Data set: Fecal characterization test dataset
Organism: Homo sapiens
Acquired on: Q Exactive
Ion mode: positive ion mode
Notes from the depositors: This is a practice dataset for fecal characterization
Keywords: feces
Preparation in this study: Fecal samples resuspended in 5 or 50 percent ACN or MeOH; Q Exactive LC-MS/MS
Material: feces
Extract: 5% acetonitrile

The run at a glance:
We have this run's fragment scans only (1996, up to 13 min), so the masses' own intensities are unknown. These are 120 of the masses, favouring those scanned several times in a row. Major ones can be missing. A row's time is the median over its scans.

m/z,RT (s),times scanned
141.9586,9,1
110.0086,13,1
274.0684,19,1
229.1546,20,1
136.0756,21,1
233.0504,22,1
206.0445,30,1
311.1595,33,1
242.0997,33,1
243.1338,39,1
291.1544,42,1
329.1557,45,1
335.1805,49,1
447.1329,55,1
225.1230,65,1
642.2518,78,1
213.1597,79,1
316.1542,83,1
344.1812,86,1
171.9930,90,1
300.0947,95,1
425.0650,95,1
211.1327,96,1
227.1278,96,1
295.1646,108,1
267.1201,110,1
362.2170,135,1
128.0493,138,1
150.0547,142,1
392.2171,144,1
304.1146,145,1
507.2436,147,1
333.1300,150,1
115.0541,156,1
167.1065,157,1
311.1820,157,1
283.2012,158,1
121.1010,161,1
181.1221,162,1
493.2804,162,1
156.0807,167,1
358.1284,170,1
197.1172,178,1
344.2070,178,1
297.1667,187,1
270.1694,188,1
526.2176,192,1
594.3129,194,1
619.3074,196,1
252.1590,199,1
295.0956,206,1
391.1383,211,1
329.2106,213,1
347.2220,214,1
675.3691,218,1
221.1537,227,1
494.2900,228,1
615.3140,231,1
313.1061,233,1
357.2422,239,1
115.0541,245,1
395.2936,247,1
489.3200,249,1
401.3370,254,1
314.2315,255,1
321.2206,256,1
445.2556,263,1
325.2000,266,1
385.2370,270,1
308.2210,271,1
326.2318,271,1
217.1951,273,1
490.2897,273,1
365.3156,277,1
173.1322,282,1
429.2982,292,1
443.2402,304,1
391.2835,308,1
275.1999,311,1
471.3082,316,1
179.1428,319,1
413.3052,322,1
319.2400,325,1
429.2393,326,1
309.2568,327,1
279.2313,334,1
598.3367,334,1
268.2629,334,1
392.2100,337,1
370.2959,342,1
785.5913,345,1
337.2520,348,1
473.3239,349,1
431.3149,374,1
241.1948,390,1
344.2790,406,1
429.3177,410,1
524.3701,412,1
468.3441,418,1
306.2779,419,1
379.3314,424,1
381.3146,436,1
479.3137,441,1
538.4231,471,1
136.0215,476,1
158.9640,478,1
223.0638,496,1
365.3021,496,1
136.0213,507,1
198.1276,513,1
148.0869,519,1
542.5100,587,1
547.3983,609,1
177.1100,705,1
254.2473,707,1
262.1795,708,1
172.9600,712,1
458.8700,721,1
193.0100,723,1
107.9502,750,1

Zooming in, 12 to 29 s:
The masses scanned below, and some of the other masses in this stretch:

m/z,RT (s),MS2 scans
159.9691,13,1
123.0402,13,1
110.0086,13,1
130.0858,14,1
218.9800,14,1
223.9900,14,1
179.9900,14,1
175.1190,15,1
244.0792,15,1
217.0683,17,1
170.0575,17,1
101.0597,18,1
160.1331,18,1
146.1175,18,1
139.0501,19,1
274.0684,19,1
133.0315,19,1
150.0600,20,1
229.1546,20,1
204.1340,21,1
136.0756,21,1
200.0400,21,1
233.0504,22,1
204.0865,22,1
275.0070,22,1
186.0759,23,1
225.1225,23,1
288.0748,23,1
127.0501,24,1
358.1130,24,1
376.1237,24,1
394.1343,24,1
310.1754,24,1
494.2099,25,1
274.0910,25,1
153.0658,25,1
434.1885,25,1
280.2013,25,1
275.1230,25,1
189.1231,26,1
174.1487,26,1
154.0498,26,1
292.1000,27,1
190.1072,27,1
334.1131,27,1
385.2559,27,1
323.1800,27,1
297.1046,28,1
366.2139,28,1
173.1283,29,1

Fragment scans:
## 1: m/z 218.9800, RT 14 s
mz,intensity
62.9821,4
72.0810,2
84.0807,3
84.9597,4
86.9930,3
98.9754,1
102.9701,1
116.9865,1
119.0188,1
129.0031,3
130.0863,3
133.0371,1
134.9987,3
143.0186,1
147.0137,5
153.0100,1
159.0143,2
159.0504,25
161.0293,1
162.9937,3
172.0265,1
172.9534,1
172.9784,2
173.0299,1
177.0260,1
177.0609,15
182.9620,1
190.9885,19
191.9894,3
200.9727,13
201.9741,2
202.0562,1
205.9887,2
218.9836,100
No confident match or formula.

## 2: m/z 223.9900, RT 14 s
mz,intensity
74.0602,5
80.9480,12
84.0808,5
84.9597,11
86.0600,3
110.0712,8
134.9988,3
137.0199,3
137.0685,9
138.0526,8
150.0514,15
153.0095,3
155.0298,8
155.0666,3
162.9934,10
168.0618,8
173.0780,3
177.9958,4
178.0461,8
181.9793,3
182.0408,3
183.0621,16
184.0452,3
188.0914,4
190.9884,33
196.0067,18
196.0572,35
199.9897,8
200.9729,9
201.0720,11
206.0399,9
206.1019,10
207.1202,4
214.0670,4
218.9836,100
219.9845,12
Not annotated.

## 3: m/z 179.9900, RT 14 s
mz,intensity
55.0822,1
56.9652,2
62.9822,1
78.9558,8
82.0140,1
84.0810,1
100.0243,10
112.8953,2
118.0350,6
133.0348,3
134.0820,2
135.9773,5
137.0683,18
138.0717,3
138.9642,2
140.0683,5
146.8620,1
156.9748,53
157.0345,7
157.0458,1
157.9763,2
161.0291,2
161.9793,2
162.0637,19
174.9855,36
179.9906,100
Likely inorganic or metal-containing ion. (p = 0.80)

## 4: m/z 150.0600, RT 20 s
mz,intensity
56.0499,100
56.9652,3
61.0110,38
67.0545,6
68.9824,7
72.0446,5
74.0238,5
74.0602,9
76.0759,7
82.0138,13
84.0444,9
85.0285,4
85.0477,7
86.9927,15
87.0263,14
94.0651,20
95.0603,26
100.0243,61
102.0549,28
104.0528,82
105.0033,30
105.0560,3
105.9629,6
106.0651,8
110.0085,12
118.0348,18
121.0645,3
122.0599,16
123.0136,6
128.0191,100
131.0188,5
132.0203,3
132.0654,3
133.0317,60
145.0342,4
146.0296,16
Losses from the precursor: CH4O to 118.0348, C2H7N to 105.0033. By mass alone: 102.0549 C4H8NO2+, 76.0759 C3H10NO+, 74.0602 C3H8NO+, 72.0446 C3H6NO+, 56.0499 C3H6N+.

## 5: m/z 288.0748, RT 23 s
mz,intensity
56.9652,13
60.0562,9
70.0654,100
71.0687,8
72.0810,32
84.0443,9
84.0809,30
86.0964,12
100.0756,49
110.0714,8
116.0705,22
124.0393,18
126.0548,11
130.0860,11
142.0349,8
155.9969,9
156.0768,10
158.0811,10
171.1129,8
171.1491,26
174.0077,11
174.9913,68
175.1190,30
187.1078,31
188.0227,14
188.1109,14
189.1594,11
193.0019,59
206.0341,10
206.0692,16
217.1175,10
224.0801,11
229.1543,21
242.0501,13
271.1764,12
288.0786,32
Ranked ion formulas (unconfirmed): C8H20NO6P2+, score 0.50. Top candidate: [M+H]+ of C8H19NO6P2. Assuming C8H20NO6P2+: peaks explained: 206.0341 C3H14NO5P2+, 193.0019 C2H11O6P2+, 188.0227 C3H12NO4P2+, 174.9913 C2H9O5P2+, 174.0077 C2H10NO4P2+, 158.0811 C7H12NO3+, 155.9969 C2H8NO3P2+, 130.0860 C6H12NO2+, 126.0548 C6H8NO2+, 124.0393 C6H6NO2+, 116.0705 C5H10NO2+, 100.0756 C5H10NO+, 86.0964 C5H12N+, 84.0809 C5H10N+, 84.0443 C4H6NO+, 72.0810 C4H10N+, 70.0654 C4H8N+.

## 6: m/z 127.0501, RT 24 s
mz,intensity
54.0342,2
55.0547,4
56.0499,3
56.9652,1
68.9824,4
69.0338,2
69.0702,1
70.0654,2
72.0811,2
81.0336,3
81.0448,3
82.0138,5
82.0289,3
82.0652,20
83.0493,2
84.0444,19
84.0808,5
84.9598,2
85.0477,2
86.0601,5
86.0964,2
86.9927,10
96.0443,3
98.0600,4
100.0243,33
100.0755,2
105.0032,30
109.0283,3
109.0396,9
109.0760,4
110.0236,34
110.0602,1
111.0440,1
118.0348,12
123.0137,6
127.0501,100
Tentatively Thymine, Cc1cnc(O)nc1O (C5H6N2O2, [M+H]+).

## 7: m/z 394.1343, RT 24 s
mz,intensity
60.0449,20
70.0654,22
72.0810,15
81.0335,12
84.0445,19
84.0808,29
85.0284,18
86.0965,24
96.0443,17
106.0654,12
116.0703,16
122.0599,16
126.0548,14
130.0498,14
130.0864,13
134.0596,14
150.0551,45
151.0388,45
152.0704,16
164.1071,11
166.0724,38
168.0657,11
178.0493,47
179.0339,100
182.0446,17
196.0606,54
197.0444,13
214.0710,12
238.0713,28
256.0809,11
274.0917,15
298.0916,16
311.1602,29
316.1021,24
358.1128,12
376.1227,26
[M+H]+ of C15H23NO11; a weak lead is CC(=O)NC1C(O)CC(O)(C(=O)O)OC1C(OC(C)=O)C(O)COC(C)=O or something close to it. (p = 0.51).
Peak formulas, by exact mass: 376.1227: C15H22NO10+ (loss of H2O) | 358.1128: C15H20NO9+ (loss of 2 H2O) | 316.1021: C13H18NO8+ (loss of C2H6O3) | 298.0916: C13H16NO7+ | 274.0917: C11H16NO7+ (loss of C4H8O4) | 256.0809: C11H14NO6+ (loss of C4H10O5) | 214.0710: C9H12NO5+ (loss of C6H12O6) | 197.0444: C9H9O5+ (loss of C6H15NO6) | 196.0606: C9H10NO4+ (loss of C6H14O7) | 182.0446: C8H8NO4+ | 179.0339: C9H7O4+ | 178.0493: C9H8NO3+ | 168.0657: C8H10NO3+ | 164.1071: C10H14NO+ | 152.0704: C8H10NO2+ | 151.0388: C8H7O3+ | 150.0551: C8H8NO2+ | 134.0596: C8H8NO+ | 130.0864: C6H12NO2+ | 130.0498: C5H8NO3+ | 126.0548: C6H8NO2+ | 122.0599: C7H8NO+ | 116.0703: C5H10NO2+ | 106.0654: C7H8N+ | 96.0443: C5H6NO+ | 86.0965: C5H12N+ | 85.0284: C4H5O2+ | 84.0808: C5H10N+ | 84.0445: C4H6NO+ | 81.0335: C5H5O+ | 72.0810: C4H10N+ | 70.0654: C4H8N+ | 60.0449: C2H6NO+
Structure candidates for C15H23NO11 [M+H]+, most likely first: CC(=O)NC1C(O)CC(O)(C(=O)O)OC1C(OC(C)=O)C(O)COC(C)=O 0.37 | CC(=O)NC1C(O)CC(O)(C(=O)O)OC1C(O)C(COC(C)=O)OC(C)=O 0.14 | CC(=O)NC(C(O)CC(=O)C(=O)O)C(O)C(OC(C)=O)C(O)COC(C)=O 0.06 | CC(=O)NC(C(O)CC(=O)C(=O)O)C(O)C(O)C(COC(C)=O)OC(C)=O 0.04 | not listed 0.39

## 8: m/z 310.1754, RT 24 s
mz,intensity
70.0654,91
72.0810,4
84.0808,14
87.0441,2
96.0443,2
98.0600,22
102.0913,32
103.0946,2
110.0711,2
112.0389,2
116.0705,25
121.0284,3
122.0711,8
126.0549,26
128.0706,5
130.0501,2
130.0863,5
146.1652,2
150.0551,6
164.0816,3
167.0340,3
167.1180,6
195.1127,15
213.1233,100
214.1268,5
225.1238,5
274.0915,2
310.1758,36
[M+H]+ of C15H23N3O4; probably Pro-Pro-Pro, O=C(O)C1CCCN1C(=O)C1CCCN1C(=O)C1CCCN1 or a near isomer. (p = 0.75).
Peak formulas, by exact mass: 310.1758: C15H24N3O4+ (precursor) | 225.1238: C11H17N2O3+ (loss of C4H7NO) | 213.1233: C10H17N2O3+ (loss of C5H7NO) | 195.1127: C10H15N2O2+ (loss of C5H9NO2) | 167.1180: C9H15N2O+ (loss of C6H9NO3) | 150.0551: C8H8NO2+ (loss of C7H16N2O2) | 130.0863: C6H12NO2+ (loss of C9H12N2O2) | 128.0706: C6H10NO2+ (loss of C9H14N2O2) | 126.0549: C6H8NO2+ (loss of C9H16N2O2) | 122.0711: C6H8N3+ (loss of C9H16O4) | 116.0705: C5H10NO2+ (loss of C10H14N2O2) | 102.0913: C5H12NO+ | 98.0600: C5H8NO+ | 84.0808: C5H10N+ | 72.0810: C4H10N+ | 70.0654: C4H8N+

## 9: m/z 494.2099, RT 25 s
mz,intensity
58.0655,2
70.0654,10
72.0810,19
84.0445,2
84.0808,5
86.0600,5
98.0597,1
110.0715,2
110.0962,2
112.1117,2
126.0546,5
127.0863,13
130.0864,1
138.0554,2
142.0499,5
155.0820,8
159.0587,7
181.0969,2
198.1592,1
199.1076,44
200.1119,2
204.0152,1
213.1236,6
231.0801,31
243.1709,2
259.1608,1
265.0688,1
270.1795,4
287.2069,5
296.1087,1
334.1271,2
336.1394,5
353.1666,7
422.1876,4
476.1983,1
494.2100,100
Ranked ion formulas (unconfirmed): C27H32N3O4S+, score 0.51. Top candidate: [M+H]+ of C27H31N3O4S. Assuming C27H32N3O4S+: assigned product ions: 353.1666 C21H25N2OS+, 336.1394 C24H18NO+, 334.1271 C21H20NOS+, 243.1709 C12H23N2O3+, 213.1236 C10H17N2O3+, 199.1076 C9H15N2O3+, 181.0969 C9H13N2O2+, 159.0587 C6H11N2OS+, 155.0820 C7H11N2O2+, 142.0499 C6H8NO3+, 138.0554 C7H8NO2+, 127.0863 C6H11N2O+, 126.0546 C6H8NO2+, 110.0715 C5H8N3+, 86.0600 C4H8NO+, 84.0808 C5H10N+, 84.0445 C4H6NO+, 72.0810 C4H10N+, 70.0654 C4H8N+.

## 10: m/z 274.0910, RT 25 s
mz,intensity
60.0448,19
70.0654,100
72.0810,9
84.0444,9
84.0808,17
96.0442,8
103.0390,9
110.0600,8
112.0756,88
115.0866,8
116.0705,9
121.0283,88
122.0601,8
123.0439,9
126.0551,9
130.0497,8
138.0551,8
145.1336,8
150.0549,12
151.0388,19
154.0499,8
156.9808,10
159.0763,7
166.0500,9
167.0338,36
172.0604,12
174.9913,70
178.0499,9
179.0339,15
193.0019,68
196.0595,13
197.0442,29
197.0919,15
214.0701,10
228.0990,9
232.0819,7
Best ion formula, uncertain: C11H16NO7+. (p = 0.84).
Peak formulas, by exact mass: 232.0819: C9H14NO6+ (loss of C2H2O) | 214.0701: C9H12NO5+ (loss of C2H4O2) | 197.0442: C9H9O5+ (loss of C2H7NO2) | 196.0595: C9H10NO4+ (loss of C2H6O3) | 179.0339: C9H7O4+ | 178.0499: C9H8NO3+ | 172.0604: C7H10NO4+ (loss of C4H6O3) | 167.0338: C8H7O4+ (loss of C3H9NO3) | 166.0500: C8H8NO3+ (loss of C3H8O4) | 154.0499: C7H8NO3+ (loss of C4H8O4) | 151.0388: C8H7O3+ (loss of C3H9NO4) | 150.0549: C8H8NO2+ (loss of C3H8O5) | 138.0551: C7H8NO2+ (loss of C4H8O5) | 130.0497: C5H8NO3+ (loss of C6H8O4) | 126.0551: C6H8NO2+ (loss of C5H8O5) | 123.0439: C7H7O2+ (loss of C4H9NO5) | 122.0601: C7H8NO+ (loss of C4H8O6) | 121.0283: C7H5O2+ (loss of C4H11NO5) | 116.0705: C5H10NO2+ (loss of C6H6O5) | 112.0756: C6H10NO+ (loss of C5H6O6) | 110.0600: C6H8NO+ (loss of C5H8O6) | 103.0390: C4H7O3+ (loss of C7H9NO4) | 96.0442: C5H6NO+ (loss of C6H10O6) | 84.0808: C5H10N+ (loss of C6H6O7) | 84.0444: C4H6NO+ (loss of C7H10O6) | 72.0810: C4H10N+ | 70.0654: C4H8N+ | 60.0448: C2H6NO+
Structure candidates for C11H17NO8 [M+H-H2O]+, most likely first: 5-N-Acetyl-2-deoxy-2,3-didehydro-neuraminic acid, CC(=O)NC1C(O)C=C(C(=O)O)OC1C(O)C(O)CO 0.18 | not listed 0.82

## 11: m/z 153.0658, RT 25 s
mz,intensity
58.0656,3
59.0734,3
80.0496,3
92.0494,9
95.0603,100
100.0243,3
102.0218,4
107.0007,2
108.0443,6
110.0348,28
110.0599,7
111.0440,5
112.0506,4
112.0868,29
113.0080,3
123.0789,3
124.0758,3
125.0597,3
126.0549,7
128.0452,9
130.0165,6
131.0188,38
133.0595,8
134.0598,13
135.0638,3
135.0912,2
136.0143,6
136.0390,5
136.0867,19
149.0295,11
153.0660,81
C7H9N2O2+; most likely C7H8N2O2 as [M+H]+. No structure assigned.

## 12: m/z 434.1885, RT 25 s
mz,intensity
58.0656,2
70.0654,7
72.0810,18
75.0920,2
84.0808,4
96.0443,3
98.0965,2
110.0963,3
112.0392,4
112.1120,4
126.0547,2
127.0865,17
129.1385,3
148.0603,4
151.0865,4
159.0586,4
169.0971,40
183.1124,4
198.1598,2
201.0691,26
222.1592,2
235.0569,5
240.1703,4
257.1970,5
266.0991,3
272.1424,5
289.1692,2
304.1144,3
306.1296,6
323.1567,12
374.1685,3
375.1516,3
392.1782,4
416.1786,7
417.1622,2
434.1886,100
C17H32N5O4S2+; most likely C17H31N5O4S2 as [M+H]+. No structure assigned. (p = 0.87). Class: Carboxylic acids and derivatives.
Peak formulas, by exact mass: 434.1886: C17H32N5O4S2+ (precursor) | 417.1622: C17H29N4O4S2+ (loss of NH3) | 416.1786: C17H30N5O3S2+ (loss of H2O) | 392.1782: C15H30N5O3S2+ (loss of C2H2O) | 375.1516: C15H27N4O3S2+ (loss of C2H5NO) | 374.1685: C15H28N5O2S2+ (loss of C2H4O2) | 323.1567: C12H27N4O2S2+ (loss of C5H5NO2) | 306.1296: C12H24N3O2S2+ (loss of C5H8N2O2) | 304.1144: C12H22N3O2S2+ (loss of C5H10N2O2) | 289.1692: C12H25N4O2S+ (loss of C5H7NO2S) | 272.1424: C12H22N3O2S+ (loss of C5H10N2O2S) | 266.0991: C9H20N3O2S2+ (loss of C8H12N2O2) | 257.1970: C12H25N4O2+ (loss of C5H7NO2S2) | 240.1703: C12H22N3O2+ (loss of C5H10N2O2S2) | 222.1592: C12H20N3O+ | 198.1598: C10H20N3O+ | 183.1124: C9H15N2O2+ | 169.0971: C8H13N2O2+ | 159.0586: C6H11N2OS+ | 151.0865: C8H11N2O+ | 148.0603: C5H10NO4+ | 129.1385: C7H17N2+ | 127.0865: C6H11N2O+ | 126.0547: C6H8NO2+ | 112.1120: C7H14N+ | 112.0392: C5H6NO2+ | 110.0963: C7H12N+ | 98.0965: C6H12N+ | 96.0443: C5H6NO+ | 84.0808: C5H10N+ | 75.0920: C3H11N2+ | 72.0810: C4H10N+ | 70.0654: C4H8N+ | 58.0656: C3H8N+

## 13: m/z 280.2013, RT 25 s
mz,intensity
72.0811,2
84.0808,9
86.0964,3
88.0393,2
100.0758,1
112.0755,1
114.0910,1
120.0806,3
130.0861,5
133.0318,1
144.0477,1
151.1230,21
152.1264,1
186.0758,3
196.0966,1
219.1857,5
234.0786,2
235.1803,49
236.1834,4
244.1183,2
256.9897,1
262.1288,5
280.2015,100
Best ion formula, uncertain: C15H26N3O2+. (p = 0.61).
Peak formulas, by exact mass: 280.2015: C15H26N3O2+ (precursor) | 235.1803: C14H23N2O+ (loss of CH3NO) | 219.1857: C14H23N2+ (loss of CH3NO2) | 151.1230: C9H15N2+ (loss of C6H11NO2) | 130.0861: C6H12NO2+ (loss of C9H14N2) | 120.0806: C8H10N+ (loss of C7H16N2O2) | 88.0393: C3H6NO2+ (loss of C12H20N2) | 86.0964: C5H12N+ (loss of C10H14N2O2) | 84.0808: C5H10N+ (loss of C10H16N2O2)

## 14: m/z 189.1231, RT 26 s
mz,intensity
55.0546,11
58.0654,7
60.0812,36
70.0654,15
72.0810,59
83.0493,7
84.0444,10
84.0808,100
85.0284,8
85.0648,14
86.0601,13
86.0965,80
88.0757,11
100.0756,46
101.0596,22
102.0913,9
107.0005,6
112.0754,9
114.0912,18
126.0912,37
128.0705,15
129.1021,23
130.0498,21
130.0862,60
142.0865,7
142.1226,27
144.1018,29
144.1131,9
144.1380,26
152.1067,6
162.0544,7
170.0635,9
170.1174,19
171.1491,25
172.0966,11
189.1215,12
C8H17N2O3+; most likely C8H16N2O3 as [M+H]+. No structure assigned. (p = 0.81).
Peak formulas, by exact mass: 189.1215: C8H17N2O3+ (precursor) | 172.0966: C8H14NO3+ (loss of NH3) | 144.1018: C7H14NO2+ (loss of CH3NO) | 142.0865: C7H12NO2+ (loss of CH5NO) | 130.0862: C6H12NO2+ (loss of C2H5NO) | 130.0498: C5H8NO3+ (loss of C3H9N) | 129.1021: C6H13N2O+ (loss of C2H4O2) | 128.0705: C6H10NO2+ (loss of C2H7NO) | 126.0912: C7H12NO+ (loss of CH5NO2) | 114.0912: C6H12NO+ (loss of C2H5NO2) | 112.0754: C6H10NO+ (loss of C2H7NO2) | 102.0913: C5H12NO+ (loss of C3H5NO2) | 101.0596: C5H9O2+ (loss of C3H8N2O) | 100.0756: C5H10NO+ (loss of C3H7NO2) | 88.0757: C4H10NO+ (loss of C4H7NO2) | 86.0965: C5H12N+ (loss of C3H5NO3) | 86.0601: C4H8NO+ (loss of C4H9NO2) | 85.0648: C5H9O+ (loss of C3H8N2O2) | 85.0284: C4H5O2+ (loss of C4H12N2O) | 84.0808: C5H10N+ (loss of C3H7NO3) | 84.0444: C4H6NO+ (loss of C4H11NO2) | 83.0493: C5H7O+ (loss of C3H10N2O2) | 72.0810: C4H10N+ (loss of C4H7NO3) | 70.0654: C4H8N+ (loss of C4H9NO3) | 60.0812: C3H10N+ (loss of C5H7NO3) | 58.0654: C3H8N+ (loss of C5H9NO3) | 55.0546: C4H7+ (loss of C4H10N2O3)
Structure candidates for C8H16N2O3 [M+H]+, most likely first: N-alpha-acetyllysine, CC(=O)NC(CCCCN)C(=O)O 0.06 | 2-(5-aminopentanoylamino)propanoic acid, CC(NC(=O)CCCCN)C(=O)O 0.06 | Ala-Val, CC(N)C(=O)NC(C(=O)O)C(C)C 0.05 | 2-(3-aminopropanoylamino)-3-methylbutanoic acid, CC(C)C(NC(=O)CCN)C(=O)O 0.03 | not listed 0.80

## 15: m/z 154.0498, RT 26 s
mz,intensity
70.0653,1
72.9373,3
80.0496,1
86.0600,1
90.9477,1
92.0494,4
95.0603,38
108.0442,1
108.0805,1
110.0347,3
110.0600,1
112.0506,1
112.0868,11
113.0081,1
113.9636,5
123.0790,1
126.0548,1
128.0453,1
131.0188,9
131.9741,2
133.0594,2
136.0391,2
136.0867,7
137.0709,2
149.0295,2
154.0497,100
Best ion formula, uncertain: C7H8NO3+.

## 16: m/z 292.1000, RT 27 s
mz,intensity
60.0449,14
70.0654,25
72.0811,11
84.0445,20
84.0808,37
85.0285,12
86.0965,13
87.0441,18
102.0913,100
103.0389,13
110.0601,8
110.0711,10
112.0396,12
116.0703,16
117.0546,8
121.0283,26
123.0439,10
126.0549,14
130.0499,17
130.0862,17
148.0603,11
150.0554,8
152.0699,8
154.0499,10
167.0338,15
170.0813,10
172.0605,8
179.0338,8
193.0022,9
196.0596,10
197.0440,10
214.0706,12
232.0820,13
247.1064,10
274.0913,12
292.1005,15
By mass alone: 154.0499 C7H8NO3+, 130.0862 C6H12NO2+, 130.0499 C5H8NO3+, 126.0549 C6H8NO2+, 123.0439 C7H7O2+, 117.0546 C5H9O3+, 116.0703 C5H10NO2+, 112.0396 C5H6NO2+, 110.0711 C5H8N3+, 110.0601 C6H8NO+, 103.0389 C4H7O3+, 102.0913 C5H12NO+, 87.0441 C4H7O2+, 86.0965 C5H12N+, 85.0285 C4H5O2+, 84.0808 C5H10N+, 84.0445 C4H6NO+, 72.0811 C4H10N+, 70.0654 C4H8N+, 60.0449 C2H6NO+. Often a marker: 84.0808 (lysine or pipecolate immonium), 84.0445 (glutamate or glutamine fragment), 70.0654 (proline immonium); isomers are possible. Ranked ion formulas (unconfirmed): C9H19NNaO8+, score 0.32.

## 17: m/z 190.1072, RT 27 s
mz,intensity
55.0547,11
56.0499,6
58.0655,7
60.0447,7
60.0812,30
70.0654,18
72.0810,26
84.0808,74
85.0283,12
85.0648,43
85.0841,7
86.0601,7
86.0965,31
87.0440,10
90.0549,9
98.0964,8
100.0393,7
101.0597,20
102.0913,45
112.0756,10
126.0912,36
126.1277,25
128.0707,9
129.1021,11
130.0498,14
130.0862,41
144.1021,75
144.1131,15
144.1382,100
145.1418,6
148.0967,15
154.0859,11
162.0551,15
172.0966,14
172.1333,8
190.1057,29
The ion is C8H16NO4+. (p = 1.00). Class: Carboxylic acids and derivatives.
Peak formulas, by exact mass: 190.1057: C8H16NO4+ (precursor) | 172.0966: C8H14NO3+ (loss of H2O) | 154.0859: C8H12NO2+ (loss of 2 H2O) | 148.0967: C6H14NO3+ (loss of C2H2O) | 144.1021: C7H14NO2+ (loss of CH2O2) | 130.0862: C6H12NO2+ (loss of C2H4O2) | 130.0498: C5H8NO3+ (loss of C3H8O) | 128.0707: C6H10NO2+ (loss of C2H6O2) | 126.0912: C7H12NO+ (loss of CH2O2 + H2O) | 112.0756: C6H10NO+ (loss of C2H6O3) | 102.0913: C5H12NO+ (loss of C3H4O3) | 101.0597: C5H9O2+ (loss of C3H7NO2) | 100.0393: C4H6NO2+ (loss of C4H10O2) | 98.0964: C6H12N+ (loss of C2H4O4) | 90.0549: C3H8NO2+ (loss of C5H8O2) | 87.0440: C4H7O2+ (loss of C4H9NO2) | 86.0965: C5H12N+ (loss of C3H4O4) | 86.0601: C4H8NO+ (loss of C4H8O3) | 85.0648: C5H9O+ (loss of C3H7NO3) | 85.0283: C4H5O2+ (loss of C4H11NO2) | 84.0808: C5H10N+ (loss of C3H6O4) | 72.0810: C4H10N+ (loss of C4H6O4) | 70.0654: C4H8N+ (loss of C4H8O4) | 60.0812: C3H10N+ (loss of C5H6O4) | 60.0447: C2H6NO+ (loss of C6H10O3) | 58.0655: C3H8N+ (loss of C5H8O4) | 56.0499: C3H6N+ (loss of C5H10O4) | 55.0547: C4H7+ (loss of C4H9NO4)

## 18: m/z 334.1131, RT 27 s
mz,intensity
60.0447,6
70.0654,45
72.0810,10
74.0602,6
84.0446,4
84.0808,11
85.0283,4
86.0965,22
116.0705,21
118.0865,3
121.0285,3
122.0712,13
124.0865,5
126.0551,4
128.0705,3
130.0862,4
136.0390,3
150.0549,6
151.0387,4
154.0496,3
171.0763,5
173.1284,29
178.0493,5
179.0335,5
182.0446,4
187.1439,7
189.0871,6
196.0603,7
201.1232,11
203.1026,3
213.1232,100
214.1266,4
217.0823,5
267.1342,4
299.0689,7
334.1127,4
The ion is C13H20NO9+. A better scan would help confirm this.

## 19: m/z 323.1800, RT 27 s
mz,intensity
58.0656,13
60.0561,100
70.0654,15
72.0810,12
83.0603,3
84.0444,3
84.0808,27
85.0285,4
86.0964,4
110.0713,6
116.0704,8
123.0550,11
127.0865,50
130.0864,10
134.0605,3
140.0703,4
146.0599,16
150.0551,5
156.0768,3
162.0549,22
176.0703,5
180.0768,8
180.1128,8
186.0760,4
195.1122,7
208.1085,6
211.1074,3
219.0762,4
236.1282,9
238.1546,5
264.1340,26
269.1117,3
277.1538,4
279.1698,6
By mass alone: 130.0864 C6H12NO2+, 127.0865 C6H11N2O+, 123.0550 C6H7N2O+, 116.0704 C5H10NO2+, 110.0713 C5H8N3+, 84.0808 C5H10N+, 72.0810 C4H10N+, 70.0654 C4H8N+, 58.0656 C3H8N+. Often a marker: 84.0808 (lysine or pipecolate immonium); isomers are possible.

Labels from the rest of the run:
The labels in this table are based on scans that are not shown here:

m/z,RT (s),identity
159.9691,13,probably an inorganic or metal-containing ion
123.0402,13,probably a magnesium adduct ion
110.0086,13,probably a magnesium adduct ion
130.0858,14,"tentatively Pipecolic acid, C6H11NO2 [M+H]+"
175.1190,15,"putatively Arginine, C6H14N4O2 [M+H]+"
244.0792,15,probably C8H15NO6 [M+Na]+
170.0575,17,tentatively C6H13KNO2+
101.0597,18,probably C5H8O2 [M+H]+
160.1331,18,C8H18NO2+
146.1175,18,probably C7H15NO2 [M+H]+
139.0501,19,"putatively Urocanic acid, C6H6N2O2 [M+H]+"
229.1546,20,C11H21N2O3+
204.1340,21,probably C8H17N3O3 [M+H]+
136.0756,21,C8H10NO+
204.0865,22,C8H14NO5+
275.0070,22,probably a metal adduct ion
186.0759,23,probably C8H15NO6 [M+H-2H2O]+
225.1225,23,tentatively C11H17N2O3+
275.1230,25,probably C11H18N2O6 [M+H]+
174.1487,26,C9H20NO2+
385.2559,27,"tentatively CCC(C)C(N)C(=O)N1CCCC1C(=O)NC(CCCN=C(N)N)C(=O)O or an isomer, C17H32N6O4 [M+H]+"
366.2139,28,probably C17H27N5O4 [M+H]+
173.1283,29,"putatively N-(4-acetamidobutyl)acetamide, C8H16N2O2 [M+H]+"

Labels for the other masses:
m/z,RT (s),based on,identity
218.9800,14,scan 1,unlabelled
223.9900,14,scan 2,unlabelled
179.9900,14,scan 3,probably an inorganic or metal-containing ion
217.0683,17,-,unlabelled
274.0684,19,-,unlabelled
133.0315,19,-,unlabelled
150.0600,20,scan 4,unlabelled
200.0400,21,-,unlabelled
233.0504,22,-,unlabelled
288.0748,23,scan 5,unlabelled
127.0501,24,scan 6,"tentatively Thymine, C5H6N2O2 [M+H]+"
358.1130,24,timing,probably [M+H-2H2O]+ of the molecule that gives 394.1343 (C15H23NO11)
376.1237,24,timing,probably [M+H-H2O]+ of the molecule that gives 394.1343 (C15H23NO11)
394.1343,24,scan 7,"tentatively CC(=O)NC1C(O)CC(O)(C(=O)O)OC1C(OC(C)=O)C(O)COC(C)=O or an isomer, C15H23NO11 [M+H]+"
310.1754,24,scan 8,"likely Pro-Pro-Pro or an isomer, C15H23N3O4 [M+H]+"
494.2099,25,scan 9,unlabelled
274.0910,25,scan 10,tentatively C11H16NO7+
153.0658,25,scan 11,probably C7H8N2O2 [M+H]+
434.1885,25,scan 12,probably C17H31N5O4S2 [M+H]+
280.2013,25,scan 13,tentatively C15H26N3O2+
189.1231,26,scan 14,probably C8H16N2O3 [M+H]+
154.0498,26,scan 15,tentatively C7H8NO3+
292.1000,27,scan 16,unlabelled
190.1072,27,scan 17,C8H16NO4+
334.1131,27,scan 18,probably C13H20NO9+
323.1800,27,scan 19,unlabelled
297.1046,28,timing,probably [M+Na]+ of the molecule that gives 275.1230 (C11H18N2O6)

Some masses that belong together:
- At 24 s, 3 masses probably come from one molecule, tentatively CC(=O)NC1C(O)CC(O)(C(=O)O)OC1C(OC(C)=O)C(O)COC(C)=O or an isomer (C15H23NO11): 394.1343 [M+H]+, 376.1237 [M+H-H2O]+ and 358.1130 [M+H-2H2O]+.
- At 25 s, 2 masses probably come from one molecule, C11H18N2O6: 275.1230 [M+H]+ and 297.1046 [M+Na]+.